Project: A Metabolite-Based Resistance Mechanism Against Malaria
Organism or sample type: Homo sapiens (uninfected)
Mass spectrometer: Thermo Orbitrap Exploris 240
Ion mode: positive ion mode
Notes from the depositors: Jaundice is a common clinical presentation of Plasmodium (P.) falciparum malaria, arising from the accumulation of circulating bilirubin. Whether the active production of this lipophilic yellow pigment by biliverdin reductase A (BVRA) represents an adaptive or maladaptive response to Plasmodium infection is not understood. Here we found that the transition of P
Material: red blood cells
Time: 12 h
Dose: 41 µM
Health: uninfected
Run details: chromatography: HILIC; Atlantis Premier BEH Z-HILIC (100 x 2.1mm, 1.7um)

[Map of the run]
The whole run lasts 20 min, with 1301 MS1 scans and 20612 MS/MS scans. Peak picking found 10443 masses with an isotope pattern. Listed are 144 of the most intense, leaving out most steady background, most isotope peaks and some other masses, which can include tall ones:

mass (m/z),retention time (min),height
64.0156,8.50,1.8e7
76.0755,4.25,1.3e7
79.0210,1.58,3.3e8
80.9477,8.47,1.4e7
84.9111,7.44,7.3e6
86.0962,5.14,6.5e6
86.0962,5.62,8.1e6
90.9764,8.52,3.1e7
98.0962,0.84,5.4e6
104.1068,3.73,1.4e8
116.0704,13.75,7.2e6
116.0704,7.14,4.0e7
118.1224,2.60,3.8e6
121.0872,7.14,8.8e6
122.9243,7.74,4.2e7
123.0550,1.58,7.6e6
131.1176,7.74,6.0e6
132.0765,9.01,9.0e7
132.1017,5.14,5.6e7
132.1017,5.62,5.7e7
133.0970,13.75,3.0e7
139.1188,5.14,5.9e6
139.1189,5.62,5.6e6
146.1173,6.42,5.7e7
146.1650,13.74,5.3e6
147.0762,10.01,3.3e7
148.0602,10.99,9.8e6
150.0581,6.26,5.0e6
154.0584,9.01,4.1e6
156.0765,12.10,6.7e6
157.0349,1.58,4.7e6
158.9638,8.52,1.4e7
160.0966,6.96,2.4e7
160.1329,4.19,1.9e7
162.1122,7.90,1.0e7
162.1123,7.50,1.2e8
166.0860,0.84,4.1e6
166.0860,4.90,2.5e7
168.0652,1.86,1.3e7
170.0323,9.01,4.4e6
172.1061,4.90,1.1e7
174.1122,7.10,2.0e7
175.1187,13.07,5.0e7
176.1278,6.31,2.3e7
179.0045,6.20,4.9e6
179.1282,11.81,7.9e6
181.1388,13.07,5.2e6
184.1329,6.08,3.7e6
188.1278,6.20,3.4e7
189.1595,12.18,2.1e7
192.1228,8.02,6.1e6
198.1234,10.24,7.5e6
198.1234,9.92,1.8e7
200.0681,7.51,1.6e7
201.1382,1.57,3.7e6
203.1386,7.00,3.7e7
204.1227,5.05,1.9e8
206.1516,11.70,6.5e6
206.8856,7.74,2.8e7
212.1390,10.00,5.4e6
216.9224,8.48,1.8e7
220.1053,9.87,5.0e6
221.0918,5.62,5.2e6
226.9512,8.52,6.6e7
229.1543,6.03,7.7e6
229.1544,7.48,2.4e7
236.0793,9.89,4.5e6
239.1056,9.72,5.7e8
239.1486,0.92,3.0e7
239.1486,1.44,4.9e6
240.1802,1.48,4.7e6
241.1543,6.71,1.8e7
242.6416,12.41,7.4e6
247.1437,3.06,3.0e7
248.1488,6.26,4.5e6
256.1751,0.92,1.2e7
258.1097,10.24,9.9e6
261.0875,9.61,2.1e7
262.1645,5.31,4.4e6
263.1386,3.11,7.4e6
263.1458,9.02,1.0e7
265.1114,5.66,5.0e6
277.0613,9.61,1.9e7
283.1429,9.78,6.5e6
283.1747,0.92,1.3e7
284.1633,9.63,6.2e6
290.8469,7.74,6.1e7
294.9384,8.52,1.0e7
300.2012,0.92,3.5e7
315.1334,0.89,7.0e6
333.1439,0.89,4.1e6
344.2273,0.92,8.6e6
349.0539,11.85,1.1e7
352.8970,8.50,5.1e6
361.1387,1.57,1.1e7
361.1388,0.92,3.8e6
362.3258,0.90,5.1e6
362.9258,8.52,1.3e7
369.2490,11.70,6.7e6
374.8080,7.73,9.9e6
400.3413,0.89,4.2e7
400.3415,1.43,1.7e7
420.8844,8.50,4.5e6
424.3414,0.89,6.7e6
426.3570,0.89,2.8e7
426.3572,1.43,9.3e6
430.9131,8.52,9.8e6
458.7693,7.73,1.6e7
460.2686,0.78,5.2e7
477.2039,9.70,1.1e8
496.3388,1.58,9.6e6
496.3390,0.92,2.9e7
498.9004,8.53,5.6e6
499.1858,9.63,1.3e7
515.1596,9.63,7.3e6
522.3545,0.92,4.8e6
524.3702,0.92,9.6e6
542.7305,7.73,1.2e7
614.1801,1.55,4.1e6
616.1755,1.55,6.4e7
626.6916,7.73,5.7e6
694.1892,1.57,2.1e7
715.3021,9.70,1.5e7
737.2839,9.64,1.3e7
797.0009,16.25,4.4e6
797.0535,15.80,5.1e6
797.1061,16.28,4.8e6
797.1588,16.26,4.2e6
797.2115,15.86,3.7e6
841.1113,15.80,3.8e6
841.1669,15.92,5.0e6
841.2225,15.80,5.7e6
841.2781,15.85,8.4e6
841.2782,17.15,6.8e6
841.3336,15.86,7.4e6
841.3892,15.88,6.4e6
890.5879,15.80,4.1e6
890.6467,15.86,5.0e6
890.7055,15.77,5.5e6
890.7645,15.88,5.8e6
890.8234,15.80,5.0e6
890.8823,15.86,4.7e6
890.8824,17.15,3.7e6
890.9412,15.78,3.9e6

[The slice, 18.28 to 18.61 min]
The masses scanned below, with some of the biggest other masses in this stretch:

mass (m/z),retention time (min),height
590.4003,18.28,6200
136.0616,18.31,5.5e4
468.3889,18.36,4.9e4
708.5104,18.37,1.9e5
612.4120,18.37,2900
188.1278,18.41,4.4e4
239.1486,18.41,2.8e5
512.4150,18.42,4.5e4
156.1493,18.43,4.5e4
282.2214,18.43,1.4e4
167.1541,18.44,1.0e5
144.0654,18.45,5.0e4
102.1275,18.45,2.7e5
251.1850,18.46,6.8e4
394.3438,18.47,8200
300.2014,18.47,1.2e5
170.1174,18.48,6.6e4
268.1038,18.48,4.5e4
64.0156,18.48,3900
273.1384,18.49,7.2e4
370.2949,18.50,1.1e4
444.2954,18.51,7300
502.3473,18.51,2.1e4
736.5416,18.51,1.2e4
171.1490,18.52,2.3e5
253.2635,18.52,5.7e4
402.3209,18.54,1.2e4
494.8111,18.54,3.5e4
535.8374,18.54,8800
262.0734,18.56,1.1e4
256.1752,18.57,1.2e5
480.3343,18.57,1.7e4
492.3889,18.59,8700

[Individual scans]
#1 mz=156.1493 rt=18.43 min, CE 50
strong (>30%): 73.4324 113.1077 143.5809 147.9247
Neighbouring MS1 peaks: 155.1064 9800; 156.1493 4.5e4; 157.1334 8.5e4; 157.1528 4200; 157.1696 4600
Composition C8H18N3+; not identified further. This scan alone may not settle the call. Much of the strong signal is not assigned to this ion.

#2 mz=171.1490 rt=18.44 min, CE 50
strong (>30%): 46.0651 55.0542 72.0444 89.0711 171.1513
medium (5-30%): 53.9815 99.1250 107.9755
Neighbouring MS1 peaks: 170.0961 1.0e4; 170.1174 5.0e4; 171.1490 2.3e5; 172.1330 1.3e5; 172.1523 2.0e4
Likely 3-Cyclohexyl-1,1-dimethylurea, CN(C)C(=O)NC1CCCCC1 (C9H18N2O, [M+H]+). Estimated probability 0.90. Class: Organic carbonic acids and derivatives.
Ranked candidates for C9H18N2O [M+H]+: 90% 3-Cyclohexyl-1,1-dimethylurea, CN(C)C(=O)NC1CCCCC1; 10% none of these

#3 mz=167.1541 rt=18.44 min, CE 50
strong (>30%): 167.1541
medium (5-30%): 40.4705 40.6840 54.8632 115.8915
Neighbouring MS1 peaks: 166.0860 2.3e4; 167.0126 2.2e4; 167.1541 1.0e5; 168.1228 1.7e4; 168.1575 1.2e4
Best ion formula, uncertain: C10H19N2+. This scan alone may not settle the call.

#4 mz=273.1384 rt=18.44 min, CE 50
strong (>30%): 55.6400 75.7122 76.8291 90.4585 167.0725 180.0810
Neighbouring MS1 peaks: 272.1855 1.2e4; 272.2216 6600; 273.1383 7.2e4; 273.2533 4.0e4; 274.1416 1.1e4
C19H17N2+; most likely C19H16N2 as [M+H]+. No structure assigned. Estimated probability 0.88.

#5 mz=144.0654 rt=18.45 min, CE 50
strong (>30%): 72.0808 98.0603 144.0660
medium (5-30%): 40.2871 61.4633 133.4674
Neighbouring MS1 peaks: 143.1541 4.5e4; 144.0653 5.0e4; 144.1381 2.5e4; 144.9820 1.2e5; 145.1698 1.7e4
Neutral losses: CH2O2 to 98.0603. C6H10NO3+; most likely C6H9NO3 as [M+H]+. No structure assigned. Estimated probability 0.88.
Ranked candidates for C6H9NO3 [M+H]+: 23% Trimethadione, CN1C(=O)OC(C)(C)C1=O; 77% none of these

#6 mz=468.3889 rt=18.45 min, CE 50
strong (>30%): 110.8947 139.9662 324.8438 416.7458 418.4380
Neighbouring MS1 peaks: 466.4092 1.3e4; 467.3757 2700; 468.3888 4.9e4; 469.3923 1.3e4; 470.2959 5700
Best ion formula, uncertain: C24H54NO7+. This scan alone may not settle the call. Much of the strong signal is not assigned to this ion.

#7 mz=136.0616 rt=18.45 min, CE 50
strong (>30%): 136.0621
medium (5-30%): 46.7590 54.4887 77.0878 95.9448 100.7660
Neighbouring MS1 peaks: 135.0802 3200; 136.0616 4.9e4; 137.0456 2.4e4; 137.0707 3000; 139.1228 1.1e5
Composition C5H6N5+; not identified further. This scan alone may not settle the call.

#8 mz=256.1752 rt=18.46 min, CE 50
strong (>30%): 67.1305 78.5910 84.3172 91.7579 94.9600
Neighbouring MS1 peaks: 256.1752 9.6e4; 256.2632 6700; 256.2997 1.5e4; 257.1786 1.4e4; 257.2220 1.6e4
Best ion formula, uncertain: C10H26NO6+. Another ion of the same compound would help confirm this. Much of the strong signal is not assigned to this ion.

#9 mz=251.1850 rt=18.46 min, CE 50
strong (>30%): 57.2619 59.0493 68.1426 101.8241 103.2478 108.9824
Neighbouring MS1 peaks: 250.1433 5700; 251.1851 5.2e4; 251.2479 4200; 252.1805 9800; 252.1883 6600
Composition C12H27O5+; not identified further. This scan alone may not settle the call. Much of the strong signal is not assigned to this ion.

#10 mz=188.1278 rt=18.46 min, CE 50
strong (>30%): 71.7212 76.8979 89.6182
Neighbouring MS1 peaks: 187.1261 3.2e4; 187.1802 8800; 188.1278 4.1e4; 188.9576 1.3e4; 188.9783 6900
Best ion formula, uncertain: C9H18NO3+. This scan alone may not settle the call. Much of the strong signal is not assigned to this ion.

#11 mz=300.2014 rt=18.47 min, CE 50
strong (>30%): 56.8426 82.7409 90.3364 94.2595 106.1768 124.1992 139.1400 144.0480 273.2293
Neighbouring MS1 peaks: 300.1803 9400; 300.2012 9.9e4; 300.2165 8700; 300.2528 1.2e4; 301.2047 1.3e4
Composition C12H30NO7+; not identified further. This scan alone may not settle the call. Much of the strong signal is not assigned to this ion.

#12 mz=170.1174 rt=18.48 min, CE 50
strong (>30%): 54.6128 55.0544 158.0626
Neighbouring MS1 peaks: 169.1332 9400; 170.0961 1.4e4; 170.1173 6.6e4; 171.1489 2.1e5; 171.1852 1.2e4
Composition C9H16NO2+; not identified further. This scan alone may not settle the call. Much of the strong signal is not assigned to this ion.

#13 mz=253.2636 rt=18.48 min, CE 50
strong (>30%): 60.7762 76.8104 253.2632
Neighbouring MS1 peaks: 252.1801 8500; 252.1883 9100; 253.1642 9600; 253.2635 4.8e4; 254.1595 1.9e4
Best ion formula, uncertain: C16H33N2+. This scan alone may not settle the call.

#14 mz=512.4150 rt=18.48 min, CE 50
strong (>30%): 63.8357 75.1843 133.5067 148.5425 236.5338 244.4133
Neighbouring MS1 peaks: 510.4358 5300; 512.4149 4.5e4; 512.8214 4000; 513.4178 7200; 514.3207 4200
Best ion formula, uncertain: C26H58NO8+. This scan alone may not settle the call. Much of the strong signal is not assigned to this ion.

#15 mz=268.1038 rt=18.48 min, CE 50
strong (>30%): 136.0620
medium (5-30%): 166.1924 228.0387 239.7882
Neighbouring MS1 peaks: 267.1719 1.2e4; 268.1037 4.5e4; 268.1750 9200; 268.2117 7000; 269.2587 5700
Neutral losses: C5H8O4 to 136.0620. Best ion formula, uncertain: C10H14N5O4+. Estimated probability 0.71.
Ranked candidates for C10H13N5O4 [M+H]+: 15% 2-(hydroxymethyl)-5-(2-imino-1H-purin-9-yl)oxolane-3,4-diol, N=c1nc2c(c[nH]1)ncn2C1OC(CO)C(O)C1O; 4% Adenosine, Nc1ncnc2c1ncn2C1OC(CO)C(O)C1O; 81% none of these

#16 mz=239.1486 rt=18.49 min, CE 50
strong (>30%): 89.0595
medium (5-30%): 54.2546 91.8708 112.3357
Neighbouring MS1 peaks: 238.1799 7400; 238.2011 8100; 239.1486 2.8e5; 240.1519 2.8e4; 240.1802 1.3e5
Composition C10H23O6+; not identified further. This scan alone may not settle the call. Estimated probability 0.96.
Ranked candidates for C10H22O6 [M+H]+: 41% pentaethylene glycol, OCCOCCOCCOCCOCCO; 59% none of these

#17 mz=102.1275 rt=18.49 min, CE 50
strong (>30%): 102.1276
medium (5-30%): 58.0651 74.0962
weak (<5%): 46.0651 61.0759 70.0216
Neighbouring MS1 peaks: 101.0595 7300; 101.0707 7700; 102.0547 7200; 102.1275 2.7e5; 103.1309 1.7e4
Neutral losses: C2H4 to 74.0962, C4H8 to 46.0651. Likely Triethylamine, CCN(CC)CC (C6H15N, [M+H]+). Estimated probability 0.70. Class: Organonitrogen compounds.
Ranked candidates for C6H15N [M+H]+: 70% Triethylamine, CCN(CC)CC; 30% none of these

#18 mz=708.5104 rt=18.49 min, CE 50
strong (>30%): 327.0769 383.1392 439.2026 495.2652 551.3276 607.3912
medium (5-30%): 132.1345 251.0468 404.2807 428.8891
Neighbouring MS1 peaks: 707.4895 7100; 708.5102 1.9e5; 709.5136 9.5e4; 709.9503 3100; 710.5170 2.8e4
Formula candidates: C44H71NO4P+, score 0.39.

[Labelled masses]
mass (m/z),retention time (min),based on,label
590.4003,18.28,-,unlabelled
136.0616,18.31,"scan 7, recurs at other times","probably C5H6N5+ (perhaps background, or a peak's tail)"
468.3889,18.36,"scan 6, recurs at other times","tentatively C24H54NO7+ (the spectrum may be mixed) (perhaps background, or a peak's tail)"
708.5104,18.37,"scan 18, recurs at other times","unlabelled (perhaps background, or a peak's tail)"
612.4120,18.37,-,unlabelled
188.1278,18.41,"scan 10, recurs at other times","tentatively C9H18NO3+ (the spectrum may be mixed) (perhaps background, or a peak's tail)"
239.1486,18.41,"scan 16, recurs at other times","probably C10H23O6+ (perhaps background, or a peak's tail)"
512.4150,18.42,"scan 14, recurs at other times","tentatively C26H58NO8+ (the spectrum may be mixed) (perhaps background, or a peak's tail)"
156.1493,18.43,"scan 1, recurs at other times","probably C8H18N3+ (the spectrum may be mixed) (perhaps background, or a peak's tail)"
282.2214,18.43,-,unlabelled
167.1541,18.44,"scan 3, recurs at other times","tentatively C10H19N2+ (perhaps background, or a peak's tail)"
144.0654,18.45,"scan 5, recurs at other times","probably C6H9NO3 [M+H]+ (perhaps background, or a peak's tail)"
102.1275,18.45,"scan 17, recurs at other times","likely Triethylamine, C6H15N [M+H]+, usually a lab contaminant (perhaps background, or a peak's tail)"
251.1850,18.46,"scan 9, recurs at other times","probably C12H27O5+ (the spectrum may be mixed) (perhaps background, or a peak's tail)"
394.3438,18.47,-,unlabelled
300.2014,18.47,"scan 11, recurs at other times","probably C12H30NO7+ (the spectrum may be mixed) (perhaps background, or a peak's tail)"
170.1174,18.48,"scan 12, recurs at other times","probably C9H16NO2+ (the spectrum may be mixed) (perhaps background, or a peak's tail)"
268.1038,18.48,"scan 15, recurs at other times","tentatively C10H14N5O4+ (perhaps background, or a peak's tail)"
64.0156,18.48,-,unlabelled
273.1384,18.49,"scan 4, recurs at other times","probably C19H16N2 [M+H]+ (perhaps background, or a peak's tail)"
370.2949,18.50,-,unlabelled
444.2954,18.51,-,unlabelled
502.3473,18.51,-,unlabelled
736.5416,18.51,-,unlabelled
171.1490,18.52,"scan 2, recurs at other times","likely 3-Cyclohexyl-1,1-dimethylurea, C9H18N2O [M+H]+ (perhaps background, or a peak's tail)"
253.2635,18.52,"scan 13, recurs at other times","tentatively C16H33N2+ (perhaps background, or a peak's tail)"
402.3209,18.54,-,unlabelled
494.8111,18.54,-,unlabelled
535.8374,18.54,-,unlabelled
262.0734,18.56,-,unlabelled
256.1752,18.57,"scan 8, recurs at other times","tentatively C10H26NO6+ (the spectrum may be mixed) (perhaps background, or a peak's tail)"
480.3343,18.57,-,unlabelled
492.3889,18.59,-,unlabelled